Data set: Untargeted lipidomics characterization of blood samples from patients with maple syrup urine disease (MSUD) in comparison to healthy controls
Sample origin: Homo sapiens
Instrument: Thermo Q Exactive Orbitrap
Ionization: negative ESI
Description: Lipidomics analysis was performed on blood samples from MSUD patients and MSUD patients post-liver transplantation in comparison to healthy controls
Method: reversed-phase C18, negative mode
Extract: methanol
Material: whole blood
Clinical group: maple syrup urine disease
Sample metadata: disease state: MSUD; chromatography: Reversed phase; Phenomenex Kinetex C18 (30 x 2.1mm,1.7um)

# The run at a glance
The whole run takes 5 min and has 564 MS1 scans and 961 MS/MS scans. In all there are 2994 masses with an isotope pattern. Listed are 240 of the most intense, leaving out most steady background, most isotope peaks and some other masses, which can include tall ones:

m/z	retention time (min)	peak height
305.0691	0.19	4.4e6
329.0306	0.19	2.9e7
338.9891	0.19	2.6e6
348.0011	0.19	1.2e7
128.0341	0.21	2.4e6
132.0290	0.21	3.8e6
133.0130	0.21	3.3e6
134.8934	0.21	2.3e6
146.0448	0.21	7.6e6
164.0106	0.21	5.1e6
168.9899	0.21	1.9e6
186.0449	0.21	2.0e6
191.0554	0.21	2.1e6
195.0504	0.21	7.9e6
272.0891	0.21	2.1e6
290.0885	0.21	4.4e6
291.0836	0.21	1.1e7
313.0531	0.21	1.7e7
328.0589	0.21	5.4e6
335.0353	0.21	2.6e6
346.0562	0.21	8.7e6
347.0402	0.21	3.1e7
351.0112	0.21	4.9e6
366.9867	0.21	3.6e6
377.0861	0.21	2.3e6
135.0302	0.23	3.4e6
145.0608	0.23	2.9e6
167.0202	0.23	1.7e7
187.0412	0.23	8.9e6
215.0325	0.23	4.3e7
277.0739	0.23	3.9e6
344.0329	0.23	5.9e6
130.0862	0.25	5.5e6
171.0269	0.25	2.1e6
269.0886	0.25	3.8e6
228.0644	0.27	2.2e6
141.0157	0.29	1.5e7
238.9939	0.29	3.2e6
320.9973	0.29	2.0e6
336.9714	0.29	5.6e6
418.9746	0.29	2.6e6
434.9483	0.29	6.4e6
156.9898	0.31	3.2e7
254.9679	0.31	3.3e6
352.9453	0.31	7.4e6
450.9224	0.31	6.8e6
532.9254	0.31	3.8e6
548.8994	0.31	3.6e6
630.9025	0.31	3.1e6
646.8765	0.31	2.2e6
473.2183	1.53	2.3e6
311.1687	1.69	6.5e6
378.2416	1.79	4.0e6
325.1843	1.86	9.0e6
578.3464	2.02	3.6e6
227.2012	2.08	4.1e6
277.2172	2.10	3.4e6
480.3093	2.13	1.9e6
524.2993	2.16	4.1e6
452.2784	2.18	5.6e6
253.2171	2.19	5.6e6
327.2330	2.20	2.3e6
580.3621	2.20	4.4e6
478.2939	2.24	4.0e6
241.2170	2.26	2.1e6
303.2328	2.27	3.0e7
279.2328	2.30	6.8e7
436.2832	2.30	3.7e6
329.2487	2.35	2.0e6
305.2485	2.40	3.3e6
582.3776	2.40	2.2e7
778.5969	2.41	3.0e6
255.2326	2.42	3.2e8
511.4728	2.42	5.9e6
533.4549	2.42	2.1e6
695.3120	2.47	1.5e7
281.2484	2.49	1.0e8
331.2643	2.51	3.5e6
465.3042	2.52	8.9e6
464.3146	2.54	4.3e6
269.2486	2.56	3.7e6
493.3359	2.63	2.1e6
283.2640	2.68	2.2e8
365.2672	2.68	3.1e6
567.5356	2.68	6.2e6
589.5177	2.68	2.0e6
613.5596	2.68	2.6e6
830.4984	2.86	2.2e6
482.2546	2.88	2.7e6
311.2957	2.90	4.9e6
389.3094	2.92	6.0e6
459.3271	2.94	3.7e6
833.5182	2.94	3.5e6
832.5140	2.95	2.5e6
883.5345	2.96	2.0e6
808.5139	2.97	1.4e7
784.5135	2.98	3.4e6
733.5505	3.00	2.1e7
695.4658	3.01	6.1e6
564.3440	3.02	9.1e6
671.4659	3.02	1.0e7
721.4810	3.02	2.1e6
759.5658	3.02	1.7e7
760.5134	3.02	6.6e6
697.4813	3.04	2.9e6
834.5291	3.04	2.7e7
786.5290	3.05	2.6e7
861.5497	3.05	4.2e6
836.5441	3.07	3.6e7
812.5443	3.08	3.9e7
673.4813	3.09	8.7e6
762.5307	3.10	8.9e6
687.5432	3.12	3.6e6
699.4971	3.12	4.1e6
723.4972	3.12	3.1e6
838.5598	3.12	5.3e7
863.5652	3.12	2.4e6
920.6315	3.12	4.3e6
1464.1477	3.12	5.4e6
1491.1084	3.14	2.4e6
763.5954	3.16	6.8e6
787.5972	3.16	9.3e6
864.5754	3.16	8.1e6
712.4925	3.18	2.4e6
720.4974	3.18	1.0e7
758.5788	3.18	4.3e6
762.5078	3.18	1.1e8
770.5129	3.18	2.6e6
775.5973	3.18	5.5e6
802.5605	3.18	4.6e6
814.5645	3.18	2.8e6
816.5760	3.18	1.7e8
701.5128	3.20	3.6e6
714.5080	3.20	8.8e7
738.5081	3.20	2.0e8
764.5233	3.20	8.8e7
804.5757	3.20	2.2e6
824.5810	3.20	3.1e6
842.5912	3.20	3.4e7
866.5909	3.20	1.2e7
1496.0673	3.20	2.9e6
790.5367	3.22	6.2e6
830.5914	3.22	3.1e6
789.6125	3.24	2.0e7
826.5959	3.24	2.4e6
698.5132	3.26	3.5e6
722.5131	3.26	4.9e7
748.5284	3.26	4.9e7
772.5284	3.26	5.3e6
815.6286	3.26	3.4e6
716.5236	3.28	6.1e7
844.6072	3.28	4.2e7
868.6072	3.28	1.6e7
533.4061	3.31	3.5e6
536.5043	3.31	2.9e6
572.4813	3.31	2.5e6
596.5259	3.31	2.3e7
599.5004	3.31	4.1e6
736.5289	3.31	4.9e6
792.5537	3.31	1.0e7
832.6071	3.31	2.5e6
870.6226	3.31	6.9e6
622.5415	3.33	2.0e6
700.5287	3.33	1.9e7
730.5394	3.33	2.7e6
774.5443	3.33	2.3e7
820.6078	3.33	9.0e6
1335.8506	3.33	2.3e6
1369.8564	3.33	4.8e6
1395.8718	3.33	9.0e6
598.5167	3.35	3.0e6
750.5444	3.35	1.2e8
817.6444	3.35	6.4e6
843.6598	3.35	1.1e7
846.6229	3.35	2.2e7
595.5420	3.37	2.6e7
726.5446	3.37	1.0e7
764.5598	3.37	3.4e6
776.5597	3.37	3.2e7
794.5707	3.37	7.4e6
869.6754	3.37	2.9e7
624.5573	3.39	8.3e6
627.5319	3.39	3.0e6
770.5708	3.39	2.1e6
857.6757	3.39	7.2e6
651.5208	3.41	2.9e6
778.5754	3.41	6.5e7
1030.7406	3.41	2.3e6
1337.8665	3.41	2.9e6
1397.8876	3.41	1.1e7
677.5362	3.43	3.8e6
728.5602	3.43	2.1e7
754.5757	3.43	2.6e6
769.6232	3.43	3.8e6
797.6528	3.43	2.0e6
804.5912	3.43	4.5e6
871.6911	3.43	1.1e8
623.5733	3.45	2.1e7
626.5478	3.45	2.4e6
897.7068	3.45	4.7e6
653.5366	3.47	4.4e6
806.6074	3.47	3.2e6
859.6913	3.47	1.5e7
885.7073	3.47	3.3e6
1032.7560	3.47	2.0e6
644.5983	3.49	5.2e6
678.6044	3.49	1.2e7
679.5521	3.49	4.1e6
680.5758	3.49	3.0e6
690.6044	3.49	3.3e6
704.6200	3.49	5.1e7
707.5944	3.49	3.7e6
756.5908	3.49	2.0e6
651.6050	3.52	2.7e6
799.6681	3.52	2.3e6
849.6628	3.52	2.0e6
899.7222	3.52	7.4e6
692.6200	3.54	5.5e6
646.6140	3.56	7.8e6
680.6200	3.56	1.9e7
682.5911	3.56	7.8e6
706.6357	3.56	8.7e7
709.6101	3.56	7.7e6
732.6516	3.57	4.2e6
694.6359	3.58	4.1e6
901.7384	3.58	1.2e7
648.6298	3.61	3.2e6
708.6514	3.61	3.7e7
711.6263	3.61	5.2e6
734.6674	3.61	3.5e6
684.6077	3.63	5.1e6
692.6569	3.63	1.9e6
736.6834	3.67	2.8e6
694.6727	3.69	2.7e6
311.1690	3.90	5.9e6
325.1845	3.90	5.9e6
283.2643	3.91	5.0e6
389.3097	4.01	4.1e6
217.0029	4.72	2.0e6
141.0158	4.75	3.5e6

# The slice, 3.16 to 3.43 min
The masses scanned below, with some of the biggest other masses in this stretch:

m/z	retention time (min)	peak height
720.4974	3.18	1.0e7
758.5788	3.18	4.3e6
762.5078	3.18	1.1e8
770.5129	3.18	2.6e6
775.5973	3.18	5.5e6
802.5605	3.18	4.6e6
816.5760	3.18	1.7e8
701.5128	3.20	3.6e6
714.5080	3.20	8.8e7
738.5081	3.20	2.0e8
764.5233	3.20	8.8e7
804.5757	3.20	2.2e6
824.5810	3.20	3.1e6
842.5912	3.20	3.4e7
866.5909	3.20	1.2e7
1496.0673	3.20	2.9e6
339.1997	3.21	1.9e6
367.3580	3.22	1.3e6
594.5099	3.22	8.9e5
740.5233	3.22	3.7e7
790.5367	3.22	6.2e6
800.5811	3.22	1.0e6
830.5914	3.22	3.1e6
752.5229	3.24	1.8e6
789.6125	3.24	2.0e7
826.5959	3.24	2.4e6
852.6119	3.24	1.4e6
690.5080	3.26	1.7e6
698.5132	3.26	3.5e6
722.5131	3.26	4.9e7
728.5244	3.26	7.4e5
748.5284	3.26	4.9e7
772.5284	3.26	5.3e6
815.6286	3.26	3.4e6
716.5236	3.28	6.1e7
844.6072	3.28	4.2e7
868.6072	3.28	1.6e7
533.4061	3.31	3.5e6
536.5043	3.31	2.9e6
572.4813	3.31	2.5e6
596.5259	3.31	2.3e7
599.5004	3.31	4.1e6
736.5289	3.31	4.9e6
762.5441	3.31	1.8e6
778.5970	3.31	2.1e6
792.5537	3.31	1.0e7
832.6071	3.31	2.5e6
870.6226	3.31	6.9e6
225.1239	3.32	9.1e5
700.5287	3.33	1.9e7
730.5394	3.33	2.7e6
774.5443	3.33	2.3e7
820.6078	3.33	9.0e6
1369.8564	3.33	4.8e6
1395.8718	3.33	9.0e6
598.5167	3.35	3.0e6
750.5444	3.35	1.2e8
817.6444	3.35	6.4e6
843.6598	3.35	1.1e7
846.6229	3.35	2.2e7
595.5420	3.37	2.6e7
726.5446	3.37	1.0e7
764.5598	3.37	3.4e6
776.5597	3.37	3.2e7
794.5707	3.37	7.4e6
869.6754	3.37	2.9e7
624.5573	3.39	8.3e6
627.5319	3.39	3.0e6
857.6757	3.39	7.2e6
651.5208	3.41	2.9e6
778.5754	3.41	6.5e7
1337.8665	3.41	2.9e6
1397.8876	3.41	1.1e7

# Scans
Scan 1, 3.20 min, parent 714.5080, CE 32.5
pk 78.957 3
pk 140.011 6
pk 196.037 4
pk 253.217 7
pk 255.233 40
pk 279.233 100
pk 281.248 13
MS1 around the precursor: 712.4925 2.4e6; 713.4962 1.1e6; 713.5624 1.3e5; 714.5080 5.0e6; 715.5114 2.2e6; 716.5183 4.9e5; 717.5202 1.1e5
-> Fragments are those of a phosphatidylethanolamine. Mass fits PE 16:0_18:2, C39H74NO8P, as [M-H]-.
Peak formulas, by exact mass: 253.217 C16H29O2-; 255.233 C16H31O2-; 279.233 C18H31O2-; 281.248 C18H33O2-

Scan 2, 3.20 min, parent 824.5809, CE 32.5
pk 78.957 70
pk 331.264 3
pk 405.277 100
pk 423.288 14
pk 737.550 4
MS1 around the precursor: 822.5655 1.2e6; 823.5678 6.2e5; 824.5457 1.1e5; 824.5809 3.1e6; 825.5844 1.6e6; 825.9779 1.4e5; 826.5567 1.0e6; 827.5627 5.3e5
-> Tentatively the lipid PS O-40:4 (C46H84NO9P, [M-H]-).
Peak formulas, by exact mass: 405.277 C21H42O5P-; 423.288 C21H44O6P-

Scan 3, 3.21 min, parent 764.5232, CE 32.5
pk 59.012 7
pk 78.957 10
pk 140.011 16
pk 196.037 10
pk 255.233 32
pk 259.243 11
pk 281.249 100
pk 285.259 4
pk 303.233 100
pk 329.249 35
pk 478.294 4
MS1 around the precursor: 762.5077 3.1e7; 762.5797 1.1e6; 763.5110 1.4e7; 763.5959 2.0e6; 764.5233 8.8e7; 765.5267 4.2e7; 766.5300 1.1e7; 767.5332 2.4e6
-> The fragments point to phosphatidylethanolamine: PE 18:1_20:4, C43H76NO8P, [M-H]-. Chain lengths come from the fragments; sn-positions and double-bond positions are open.
Peak formulas, by exact mass: 140.011 C6H4O4-•; 196.037 C5H11NO5P-; 255.233 C16H31O2-; 259.243 C19H31-; 281.249 C18H33O2-; 303.233 C20H31O2-; 329.249 C22H33O2-; 478.294 C23H45NO7P-

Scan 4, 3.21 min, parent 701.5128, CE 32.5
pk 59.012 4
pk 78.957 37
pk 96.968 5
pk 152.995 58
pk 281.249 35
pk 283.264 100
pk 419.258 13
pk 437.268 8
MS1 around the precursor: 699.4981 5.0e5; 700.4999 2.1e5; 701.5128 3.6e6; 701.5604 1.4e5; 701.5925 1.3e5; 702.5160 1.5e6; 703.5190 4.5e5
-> phosphatidic acid; PA 18:0_18:1; C39H75O8P; [M-H]-.
Peak formulas, by exact mass: 152.995 C3H6O5P-; 281.249 C18H33O2-; 283.264 C18H35O2-; 419.258 C21H40O6P-; 437.268 C21H42O7P-

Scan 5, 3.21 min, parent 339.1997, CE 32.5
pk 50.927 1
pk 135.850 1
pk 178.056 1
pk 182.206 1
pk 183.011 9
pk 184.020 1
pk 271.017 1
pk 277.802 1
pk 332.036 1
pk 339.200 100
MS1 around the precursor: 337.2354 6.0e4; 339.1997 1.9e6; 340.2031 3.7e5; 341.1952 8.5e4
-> Best ion formula, uncertain: C19H31O3S-. A better scan would help confirm this.
Peak formulas, by exact mass: 183.011 C8H7O3S-; 339.200 precursor
Chance of each structure for C19H32O3S [M-H]-: 0.14 4-tridecan-3-ylbenzenesulfonic acid, CCCCCCCCCCC(CC)c1ccc(S(=O)(=O)O)cc1; 0.06 4-tridecylbenzenesulfonic acid, CCCCCCCCCCCCCc1ccc(S(=O)(=O)O)cc1; 0.04 4-(6-methyldodecan-3-yl)benzenesulfonic acid, CCCCCCC(C)CCC(CC)c1ccc(S(=O)(=O)O)cc1; 0.03 4-(5-methyldodecan-3-yl)benzenesulfonic acid, CCCCCCCC(C)CC(CC)c1ccc(S(=O)(=O)O)cc1; 0.73 not listed

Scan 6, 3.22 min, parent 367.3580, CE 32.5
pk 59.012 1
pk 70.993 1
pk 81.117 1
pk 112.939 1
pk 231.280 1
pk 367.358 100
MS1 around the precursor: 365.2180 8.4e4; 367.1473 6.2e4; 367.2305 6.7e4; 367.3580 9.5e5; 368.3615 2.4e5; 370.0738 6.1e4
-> Best ion formula, uncertain: C24H47O2-. A better scan would help confirm this.

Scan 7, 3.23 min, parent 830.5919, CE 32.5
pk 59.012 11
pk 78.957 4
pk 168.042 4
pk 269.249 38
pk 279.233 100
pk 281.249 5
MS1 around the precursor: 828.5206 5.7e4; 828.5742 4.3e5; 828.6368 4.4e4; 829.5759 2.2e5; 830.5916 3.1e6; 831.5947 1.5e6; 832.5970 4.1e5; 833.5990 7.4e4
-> Likely formula C43H82NO8P ([M+CH3COO]-, ion C45H85NO10P-). Class: Glycerophospholipids.
Peak formulas, by exact mass: 269.249 C17H33O2-; 279.233 C18H31O2-; 281.249 C18H33O2-

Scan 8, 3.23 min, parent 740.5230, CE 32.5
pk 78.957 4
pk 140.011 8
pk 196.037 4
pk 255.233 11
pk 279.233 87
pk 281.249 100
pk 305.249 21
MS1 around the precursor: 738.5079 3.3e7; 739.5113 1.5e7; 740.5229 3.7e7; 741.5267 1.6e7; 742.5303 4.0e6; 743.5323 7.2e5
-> The fragments point to phosphatidylethanolamine: PE 18:1_18:2, C41H76NO8P, [M-H]-.
Peak formulas, by exact mass: 196.037 C5H11NO5P-; 255.233 C16H31O2-; 279.233 C18H31O2-; 281.249 C18H33O2-; 305.249 C20H33O2-

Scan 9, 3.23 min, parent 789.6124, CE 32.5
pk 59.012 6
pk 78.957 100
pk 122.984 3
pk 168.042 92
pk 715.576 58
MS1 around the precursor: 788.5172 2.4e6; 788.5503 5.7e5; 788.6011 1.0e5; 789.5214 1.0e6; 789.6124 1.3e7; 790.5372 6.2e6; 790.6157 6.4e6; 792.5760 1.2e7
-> The ion is C43H86N2O8P-. Class: Sphingolipids.
Peak formulas, by exact mass: 168.042 C4H11NO4P-; 715.576 C40H80N2O6P- (C3H6O2 lost)

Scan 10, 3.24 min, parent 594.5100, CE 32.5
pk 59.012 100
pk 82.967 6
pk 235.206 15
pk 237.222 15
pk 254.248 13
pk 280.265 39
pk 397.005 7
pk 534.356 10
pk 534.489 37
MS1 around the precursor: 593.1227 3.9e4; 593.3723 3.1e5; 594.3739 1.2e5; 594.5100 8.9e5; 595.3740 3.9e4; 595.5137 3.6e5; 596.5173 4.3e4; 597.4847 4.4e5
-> The ion is C36H68NO5-.

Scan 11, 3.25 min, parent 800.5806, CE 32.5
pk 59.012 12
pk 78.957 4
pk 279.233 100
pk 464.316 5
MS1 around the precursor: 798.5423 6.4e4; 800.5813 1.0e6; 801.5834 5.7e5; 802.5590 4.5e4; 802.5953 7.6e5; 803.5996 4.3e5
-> Likely formula C42H80NO7P ([M+CH3COO]-, ion C44H83NO9P-). Class: Glycerophospholipids.
Peak formulas, by exact mass: 279.233 C18H31O2-

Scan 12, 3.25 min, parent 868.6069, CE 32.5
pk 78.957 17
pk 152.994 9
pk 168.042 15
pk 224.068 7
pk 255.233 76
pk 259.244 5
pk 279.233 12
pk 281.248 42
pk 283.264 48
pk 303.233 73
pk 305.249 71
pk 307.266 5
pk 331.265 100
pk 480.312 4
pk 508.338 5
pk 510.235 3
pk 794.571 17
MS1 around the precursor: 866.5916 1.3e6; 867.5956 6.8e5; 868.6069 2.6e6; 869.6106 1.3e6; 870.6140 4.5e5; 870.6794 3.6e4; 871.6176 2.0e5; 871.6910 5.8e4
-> PC 38:4, C46H84NO8P, [M+CH3COO]-; phosphatidylcholine by its class-specific fragments. Sum composition; the individual chains are not resolved.
Peak formulas, by exact mass: 224.068 C7H15NO5P-; 255.233 C16H31O2-; 259.244 C19H31-; 279.233 C18H31O2-; 281.248 C18H33O2-; 283.264 C18H35O2-; 303.233 C20H31O2-; 305.249 C20H33O2-; 331.265 C22H35O2-; 794.571 C45H81NO8P- (C3H6O2 lost)

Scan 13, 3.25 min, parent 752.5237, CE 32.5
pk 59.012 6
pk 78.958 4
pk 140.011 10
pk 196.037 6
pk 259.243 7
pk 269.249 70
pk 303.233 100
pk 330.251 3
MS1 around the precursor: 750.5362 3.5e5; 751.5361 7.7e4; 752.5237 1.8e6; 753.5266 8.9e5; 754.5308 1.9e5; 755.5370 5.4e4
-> [M-H]- of PE 17:0_20:4, C42H76NO8P (rule-based lipid annotation).
Peak formulas, by exact mass: 259.243 C19H31-; 269.249 C17H33O2-; 303.233 C20H31O2-

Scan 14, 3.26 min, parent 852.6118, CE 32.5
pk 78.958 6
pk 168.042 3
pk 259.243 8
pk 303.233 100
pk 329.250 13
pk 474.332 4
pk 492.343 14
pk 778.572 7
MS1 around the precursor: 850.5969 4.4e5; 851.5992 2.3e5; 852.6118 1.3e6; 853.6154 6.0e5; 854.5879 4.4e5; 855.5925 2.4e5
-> Likely formula C46H84NO7P ([M+CH3COO]-, ion C48H87NO9P-).
Peak formulas, by exact mass: 259.243 C19H31-; 303.233 C20H31O2-

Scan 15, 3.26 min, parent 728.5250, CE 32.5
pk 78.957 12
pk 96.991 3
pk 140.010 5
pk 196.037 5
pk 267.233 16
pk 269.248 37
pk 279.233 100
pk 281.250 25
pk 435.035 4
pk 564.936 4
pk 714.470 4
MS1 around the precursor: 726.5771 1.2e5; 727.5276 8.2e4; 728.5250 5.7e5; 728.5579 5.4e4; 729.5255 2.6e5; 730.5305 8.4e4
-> phosphatidylethanolamine; PE 35:2; C40H76NO8P; [M-H]-. Sum composition; the individual chains are not resolved.
Peak formulas, by exact mass: 267.233 C17H31O2-; 269.248 C17H33O2-; 279.233 C18H31O2-

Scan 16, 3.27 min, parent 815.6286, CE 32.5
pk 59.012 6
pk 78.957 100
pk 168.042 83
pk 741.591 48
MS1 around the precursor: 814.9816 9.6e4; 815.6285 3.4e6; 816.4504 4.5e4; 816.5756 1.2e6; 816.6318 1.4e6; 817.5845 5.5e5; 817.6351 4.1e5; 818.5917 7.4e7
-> The ion is C45H88N2O8P-.
Peak formulas, by exact mass: 168.042 C4H11NO4P-; 741.591 C42H82N2O6P- (C3H6O2 lost)

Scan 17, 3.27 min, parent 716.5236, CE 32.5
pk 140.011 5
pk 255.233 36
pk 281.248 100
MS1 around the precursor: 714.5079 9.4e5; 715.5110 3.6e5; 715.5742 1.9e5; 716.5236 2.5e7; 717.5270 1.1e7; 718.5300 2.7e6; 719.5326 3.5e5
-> Level 3: PE 16:0_18:1 | C39H76NO8P | [M-H]-.
Peak formulas, by exact mass: 255.233 C16H31O2-; 281.248 C18H33O2-

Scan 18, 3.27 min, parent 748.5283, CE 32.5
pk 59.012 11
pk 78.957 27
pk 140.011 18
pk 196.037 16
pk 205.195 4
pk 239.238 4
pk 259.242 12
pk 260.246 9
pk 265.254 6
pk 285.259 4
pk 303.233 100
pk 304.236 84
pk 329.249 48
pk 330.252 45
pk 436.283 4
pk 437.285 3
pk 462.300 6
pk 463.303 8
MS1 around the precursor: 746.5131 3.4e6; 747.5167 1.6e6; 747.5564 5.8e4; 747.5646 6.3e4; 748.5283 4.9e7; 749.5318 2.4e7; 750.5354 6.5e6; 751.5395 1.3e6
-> Likely formula C43H76NO7P ([M-H]-, ion C43H75NO7P-).
Peak formulas, by exact mass: 140.011 C2H7NO4P-; 196.037 C5H11NO5P-; 205.195 C15H25-; 259.242 C19H31-; 265.254 C18H33O-; 285.259 C21H33-; 303.233 C20H31O2-; 329.249 C22H33O2-; 436.283 C21H43NO6P-

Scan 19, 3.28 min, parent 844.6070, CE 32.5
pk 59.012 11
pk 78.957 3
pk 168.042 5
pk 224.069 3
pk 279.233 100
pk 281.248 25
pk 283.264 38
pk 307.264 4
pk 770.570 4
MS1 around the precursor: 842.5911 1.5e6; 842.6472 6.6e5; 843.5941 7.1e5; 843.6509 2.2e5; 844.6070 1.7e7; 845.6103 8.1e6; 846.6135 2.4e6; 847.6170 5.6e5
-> phosphatidylcholine; PC 36:2; C44H84NO8P; [M+CH3COO]-. Only the total of carbons and double bonds is known.
Peak formulas, by exact mass: 168.042 C4H11NO4P-; 279.233 C18H31O2-; 281.248 C18H33O2-; 283.264 C18H35O2-; 770.570 C43H81NO8P- (C3H6O2 lost)

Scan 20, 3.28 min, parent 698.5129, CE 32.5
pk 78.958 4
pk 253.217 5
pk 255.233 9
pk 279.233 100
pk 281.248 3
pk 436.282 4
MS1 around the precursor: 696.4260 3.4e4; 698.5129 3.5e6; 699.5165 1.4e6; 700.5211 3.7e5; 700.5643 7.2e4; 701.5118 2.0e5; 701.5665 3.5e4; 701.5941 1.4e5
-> Likely formula C39H74NO7P ([M-H]-, ion C39H73NO7P-).
Peak formulas, by exact mass: 253.217 C16H29O2-; 255.233 C16H31O2-; 279.233 C18H31O2-; 436.282 C21H43NO6P-

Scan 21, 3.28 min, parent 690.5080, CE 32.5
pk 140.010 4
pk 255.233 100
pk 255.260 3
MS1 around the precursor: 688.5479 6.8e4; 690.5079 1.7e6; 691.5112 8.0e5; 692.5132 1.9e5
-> The fragments point to phosphatidylethanolamine: PE 16:0_16:0, C37H74NO8P, [M-H]-. Branching and the place of the chain on the backbone are not determined.
Peak formulas, by exact mass: 255.233 C16H31O2-

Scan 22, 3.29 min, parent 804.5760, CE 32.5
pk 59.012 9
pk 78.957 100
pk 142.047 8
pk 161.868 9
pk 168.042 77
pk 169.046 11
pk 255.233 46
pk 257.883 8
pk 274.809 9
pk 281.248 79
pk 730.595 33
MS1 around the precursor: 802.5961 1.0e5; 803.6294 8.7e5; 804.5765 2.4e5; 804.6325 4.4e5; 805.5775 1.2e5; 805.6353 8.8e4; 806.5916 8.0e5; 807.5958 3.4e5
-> The ion is C43H83NO10P-. The spectrum may be mixed.
Peak formulas, by exact mass: 168.042 C8H8O4-•; 255.233 C16H31O2-; 281.248 C18H33O2-

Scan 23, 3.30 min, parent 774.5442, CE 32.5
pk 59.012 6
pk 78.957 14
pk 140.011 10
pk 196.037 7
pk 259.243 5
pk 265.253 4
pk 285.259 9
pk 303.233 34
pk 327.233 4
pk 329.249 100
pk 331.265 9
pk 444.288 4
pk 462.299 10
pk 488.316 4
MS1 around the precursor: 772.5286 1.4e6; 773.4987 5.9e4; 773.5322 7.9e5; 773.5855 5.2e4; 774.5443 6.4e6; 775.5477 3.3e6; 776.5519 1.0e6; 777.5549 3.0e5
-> Tentatively the lipid PE O-40:7 (C45H78NO7P, [M-H]-).
Peak formulas, by exact mass: 140.011 C6H4O4-•; 196.037 C5H11NO5P-; 259.243 C19H31-; 285.259 C21H33-; 303.233 C20H31O2-; 329.249 C22H33O2-; 331.265 C22H35O2-; 444.288 C23H43NO5P-; 462.299 C23H45NO6P-

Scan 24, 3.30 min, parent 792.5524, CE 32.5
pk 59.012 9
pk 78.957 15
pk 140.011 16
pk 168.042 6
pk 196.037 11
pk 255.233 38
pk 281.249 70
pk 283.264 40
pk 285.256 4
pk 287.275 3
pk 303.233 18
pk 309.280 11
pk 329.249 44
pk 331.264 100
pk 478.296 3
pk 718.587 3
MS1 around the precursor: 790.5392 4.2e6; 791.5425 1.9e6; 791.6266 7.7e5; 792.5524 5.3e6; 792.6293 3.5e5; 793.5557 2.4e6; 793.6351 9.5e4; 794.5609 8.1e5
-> PE 40:5, C45H80NO8P, [M-H]-; phosphatidylethanolamine by its class-specific fragments.
Peak formulas, by exact mass: 140.011 C6H4O4-•; 168.042 C4H11NO4P-; 196.037 C5H11NO5P-; 255.233 C16H31O2-; 281.249 C18H33O2-; 283.264 C18H35O2-; 303.233 C20H31O2-; 309.280 C20H37O2-; 329.249 C22H33O2-; 331.264 C22H35O2-

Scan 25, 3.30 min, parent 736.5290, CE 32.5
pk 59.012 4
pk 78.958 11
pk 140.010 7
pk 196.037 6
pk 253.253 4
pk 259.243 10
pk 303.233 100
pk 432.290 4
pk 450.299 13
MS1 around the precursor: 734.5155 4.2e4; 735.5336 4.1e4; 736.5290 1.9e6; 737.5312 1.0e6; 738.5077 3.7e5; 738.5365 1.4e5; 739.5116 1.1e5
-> Best ion formula, uncertain: C42H75NO7P-.
Peak formulas, by exact mass: 196.037 C5H11NO5P-; 253.253 C17H33O-; 259.243 C19H31-; 303.233 C20H31O2-; 450.299 C22H45NO6P-

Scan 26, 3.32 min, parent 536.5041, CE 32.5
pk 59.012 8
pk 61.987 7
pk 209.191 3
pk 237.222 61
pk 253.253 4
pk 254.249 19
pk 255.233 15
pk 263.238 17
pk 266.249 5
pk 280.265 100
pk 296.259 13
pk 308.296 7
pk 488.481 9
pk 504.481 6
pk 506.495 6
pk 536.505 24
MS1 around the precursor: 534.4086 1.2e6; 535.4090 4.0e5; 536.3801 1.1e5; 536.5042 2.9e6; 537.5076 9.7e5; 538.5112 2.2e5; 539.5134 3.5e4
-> Cer 34:1;O2, C34H67NO3, [M-H]- (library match).
Peak formulas, by exact mass: 237.222 C16H29O-; 254.249 C16H32NO-; 255.233 C16H31O2-; 263.238 C18H31O-; 280.265 C18H34NO-; 296.259 C18H34NO2-; 536.505 precursor

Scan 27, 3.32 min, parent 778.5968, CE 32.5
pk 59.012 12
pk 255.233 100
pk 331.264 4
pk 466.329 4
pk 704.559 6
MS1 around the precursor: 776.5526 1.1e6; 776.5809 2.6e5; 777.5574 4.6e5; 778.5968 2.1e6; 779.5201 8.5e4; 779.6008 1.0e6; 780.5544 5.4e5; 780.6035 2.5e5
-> Likely formula C40H82NO7P ([M+CH3COO]-, ion C42H85NO9P-). Class: Glycerophospholipids.
Peak formulas, by exact mass: 255.233 C16H31O2-; 331.264 C22H35O2-; 466.329 C23H49NO6P-; 704.559 C39H79NO7P- (C3H6O2 lost)

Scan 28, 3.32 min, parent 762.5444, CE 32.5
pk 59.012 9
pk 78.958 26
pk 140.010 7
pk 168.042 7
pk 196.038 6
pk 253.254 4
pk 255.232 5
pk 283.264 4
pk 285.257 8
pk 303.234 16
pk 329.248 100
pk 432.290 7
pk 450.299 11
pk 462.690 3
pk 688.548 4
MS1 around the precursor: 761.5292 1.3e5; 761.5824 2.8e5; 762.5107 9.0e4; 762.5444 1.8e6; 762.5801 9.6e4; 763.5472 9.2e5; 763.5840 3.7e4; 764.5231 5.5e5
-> Likely formula C44H78NO7P ([M-H]-, ion C44H77NO7P-).
Peak formulas, by exact mass: 196.038 C5H11NO5P-; 253.254 C17H33O-; 255.232 C16H31O2-; 283.264 C18H35O2-; 285.257 C21H33-; 329.248 C22H33O2-; 450.299 C22H45NO6P-

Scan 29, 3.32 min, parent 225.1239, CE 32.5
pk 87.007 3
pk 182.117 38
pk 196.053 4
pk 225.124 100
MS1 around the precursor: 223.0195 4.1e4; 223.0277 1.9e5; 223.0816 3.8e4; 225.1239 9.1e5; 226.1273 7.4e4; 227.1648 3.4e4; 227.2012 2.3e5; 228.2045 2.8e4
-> The ion is C11H17N2O3-. A better scan would help confirm this.

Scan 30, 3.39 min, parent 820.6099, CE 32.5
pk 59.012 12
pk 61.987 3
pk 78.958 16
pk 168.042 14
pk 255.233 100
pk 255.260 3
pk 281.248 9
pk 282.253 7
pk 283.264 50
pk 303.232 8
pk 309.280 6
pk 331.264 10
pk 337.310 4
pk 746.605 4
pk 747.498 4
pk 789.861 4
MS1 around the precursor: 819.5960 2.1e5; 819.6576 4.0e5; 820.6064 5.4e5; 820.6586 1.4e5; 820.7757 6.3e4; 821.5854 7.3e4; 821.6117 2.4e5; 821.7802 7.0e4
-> Likely formula C42H84NO8P ([M+CH3COO]-, ion C44H87NO10P-). Class: Glycerophospholipids.
Peak formulas, by exact mass: 168.042 C8H8O4-•; 255.233 C16H31O2-; 281.248 C18H33O2-; 283.264 C18H35O2-; 303.232 C20H31O2-; 309.280 C20H37O2-; 331.264 C22H35O2-

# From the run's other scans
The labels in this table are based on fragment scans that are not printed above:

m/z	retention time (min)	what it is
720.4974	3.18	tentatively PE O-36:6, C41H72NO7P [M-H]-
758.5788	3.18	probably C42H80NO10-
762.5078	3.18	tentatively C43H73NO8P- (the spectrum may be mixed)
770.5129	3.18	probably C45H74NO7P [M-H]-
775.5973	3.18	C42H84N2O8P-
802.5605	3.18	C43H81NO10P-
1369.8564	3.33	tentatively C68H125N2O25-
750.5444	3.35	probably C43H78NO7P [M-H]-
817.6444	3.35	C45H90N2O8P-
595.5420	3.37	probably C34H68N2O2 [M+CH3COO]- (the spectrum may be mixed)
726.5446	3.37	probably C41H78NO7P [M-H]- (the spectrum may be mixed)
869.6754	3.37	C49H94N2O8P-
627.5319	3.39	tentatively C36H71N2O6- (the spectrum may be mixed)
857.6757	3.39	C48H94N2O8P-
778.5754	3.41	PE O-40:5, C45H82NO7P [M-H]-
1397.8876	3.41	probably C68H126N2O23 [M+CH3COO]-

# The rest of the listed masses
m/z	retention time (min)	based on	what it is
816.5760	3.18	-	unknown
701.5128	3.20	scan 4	PA 18:0_18:1, C39H75O8P [M-H]-
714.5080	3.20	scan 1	PE 16:0_18:2, C39H74NO8P [M-H]-
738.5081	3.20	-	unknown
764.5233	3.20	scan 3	PE 18:1_20:4, C43H76NO8P [M-H]-
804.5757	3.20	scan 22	C43H83NO10P- (the spectrum may be mixed)
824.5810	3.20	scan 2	tentatively PS O-40:4, C46H84NO9P [M-H]-
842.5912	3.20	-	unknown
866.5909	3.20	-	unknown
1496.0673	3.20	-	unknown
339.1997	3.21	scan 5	tentatively C19H31O3S-
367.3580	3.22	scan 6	tentatively C24H47O2-
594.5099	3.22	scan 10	probably C36H68NO5-
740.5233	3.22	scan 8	PE 18:1_18:2, C41H76NO8P [M-H]-
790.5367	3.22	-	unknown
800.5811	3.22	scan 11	probably C42H80NO7P [M+CH3COO]-
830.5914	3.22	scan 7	probably C43H82NO8P [M+CH3COO]-
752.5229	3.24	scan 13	PE 17:0_20:4, C42H76NO8P [M-H]-
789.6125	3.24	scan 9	C43H86N2O8P-
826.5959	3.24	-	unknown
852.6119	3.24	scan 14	probably C46H84NO7P [M+CH3COO]-
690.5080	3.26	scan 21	PE 16:0_16:0, C37H74NO8P [M-H]-
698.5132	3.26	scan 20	probably C39H74NO7P [M-H]-
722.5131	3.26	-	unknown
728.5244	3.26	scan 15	PE 35:2, C40H76NO8P [M-H]-
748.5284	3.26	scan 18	probably C43H76NO7P [M-H]-
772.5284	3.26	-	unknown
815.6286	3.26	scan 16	C45H88N2O8P-
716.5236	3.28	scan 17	PE 16:0_18:1, C39H76NO8P [M-H]-
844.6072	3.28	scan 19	PC 36:2, C44H84NO8P [M+CH3COO]-
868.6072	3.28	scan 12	PC 38:4, C46H84NO8P [M+CH3COO]-
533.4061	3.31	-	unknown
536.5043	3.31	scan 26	putatively Cer 34:1;O2, C34H67NO3 [M-H]-
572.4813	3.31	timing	probably [M+Cl]- of the molecule that gives 536.5043 (putatively Cer 34:1;O2)
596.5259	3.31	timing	probably [M+CH3COO]- of the molecule that gives 536.5043 (putatively Cer 34:1;O2)
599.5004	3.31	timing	probably [M+NO3]- of the molecule that gives 536.5043 (putatively Cer 34:1;O2)
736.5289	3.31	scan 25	tentatively C42H75NO7P-
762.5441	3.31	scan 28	probably C44H78NO7P [M-H]-
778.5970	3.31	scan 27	probably C40H82NO7P [M+CH3COO]-
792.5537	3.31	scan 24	PE 40:5, C45H80NO8P [M-H]-
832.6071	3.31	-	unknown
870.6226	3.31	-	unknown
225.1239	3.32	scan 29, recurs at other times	probably C11H17N2O3- (perhaps background, or a peak's tail)
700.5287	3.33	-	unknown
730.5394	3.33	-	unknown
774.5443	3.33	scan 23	tentatively PE O-40:7, C45H78NO7P [M-H]-
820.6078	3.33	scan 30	probably C42H84NO8P [M+CH3COO]-
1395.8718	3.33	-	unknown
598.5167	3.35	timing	probably [M+NO3]- of the molecule that gives 595.5420 (C34H68N2O2)
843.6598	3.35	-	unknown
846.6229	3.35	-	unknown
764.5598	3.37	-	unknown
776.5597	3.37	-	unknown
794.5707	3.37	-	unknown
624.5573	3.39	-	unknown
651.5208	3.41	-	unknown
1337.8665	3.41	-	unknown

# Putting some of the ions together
- At 3.31 min, 4 masses probably come from one molecule, putatively Cer 34:1;O2 (C34H67NO3): 536.5043 [M-H]-, 596.5259 [M+CH3COO]-, 572.4813 [M+Cl]- and 599.5004 [M+NO3]-.
- At 3.37 min, 2 masses probably come from one molecule, C34H68N2O2: 595.5420 [M+CH3COO]- and 598.5167 [M+NO3]-.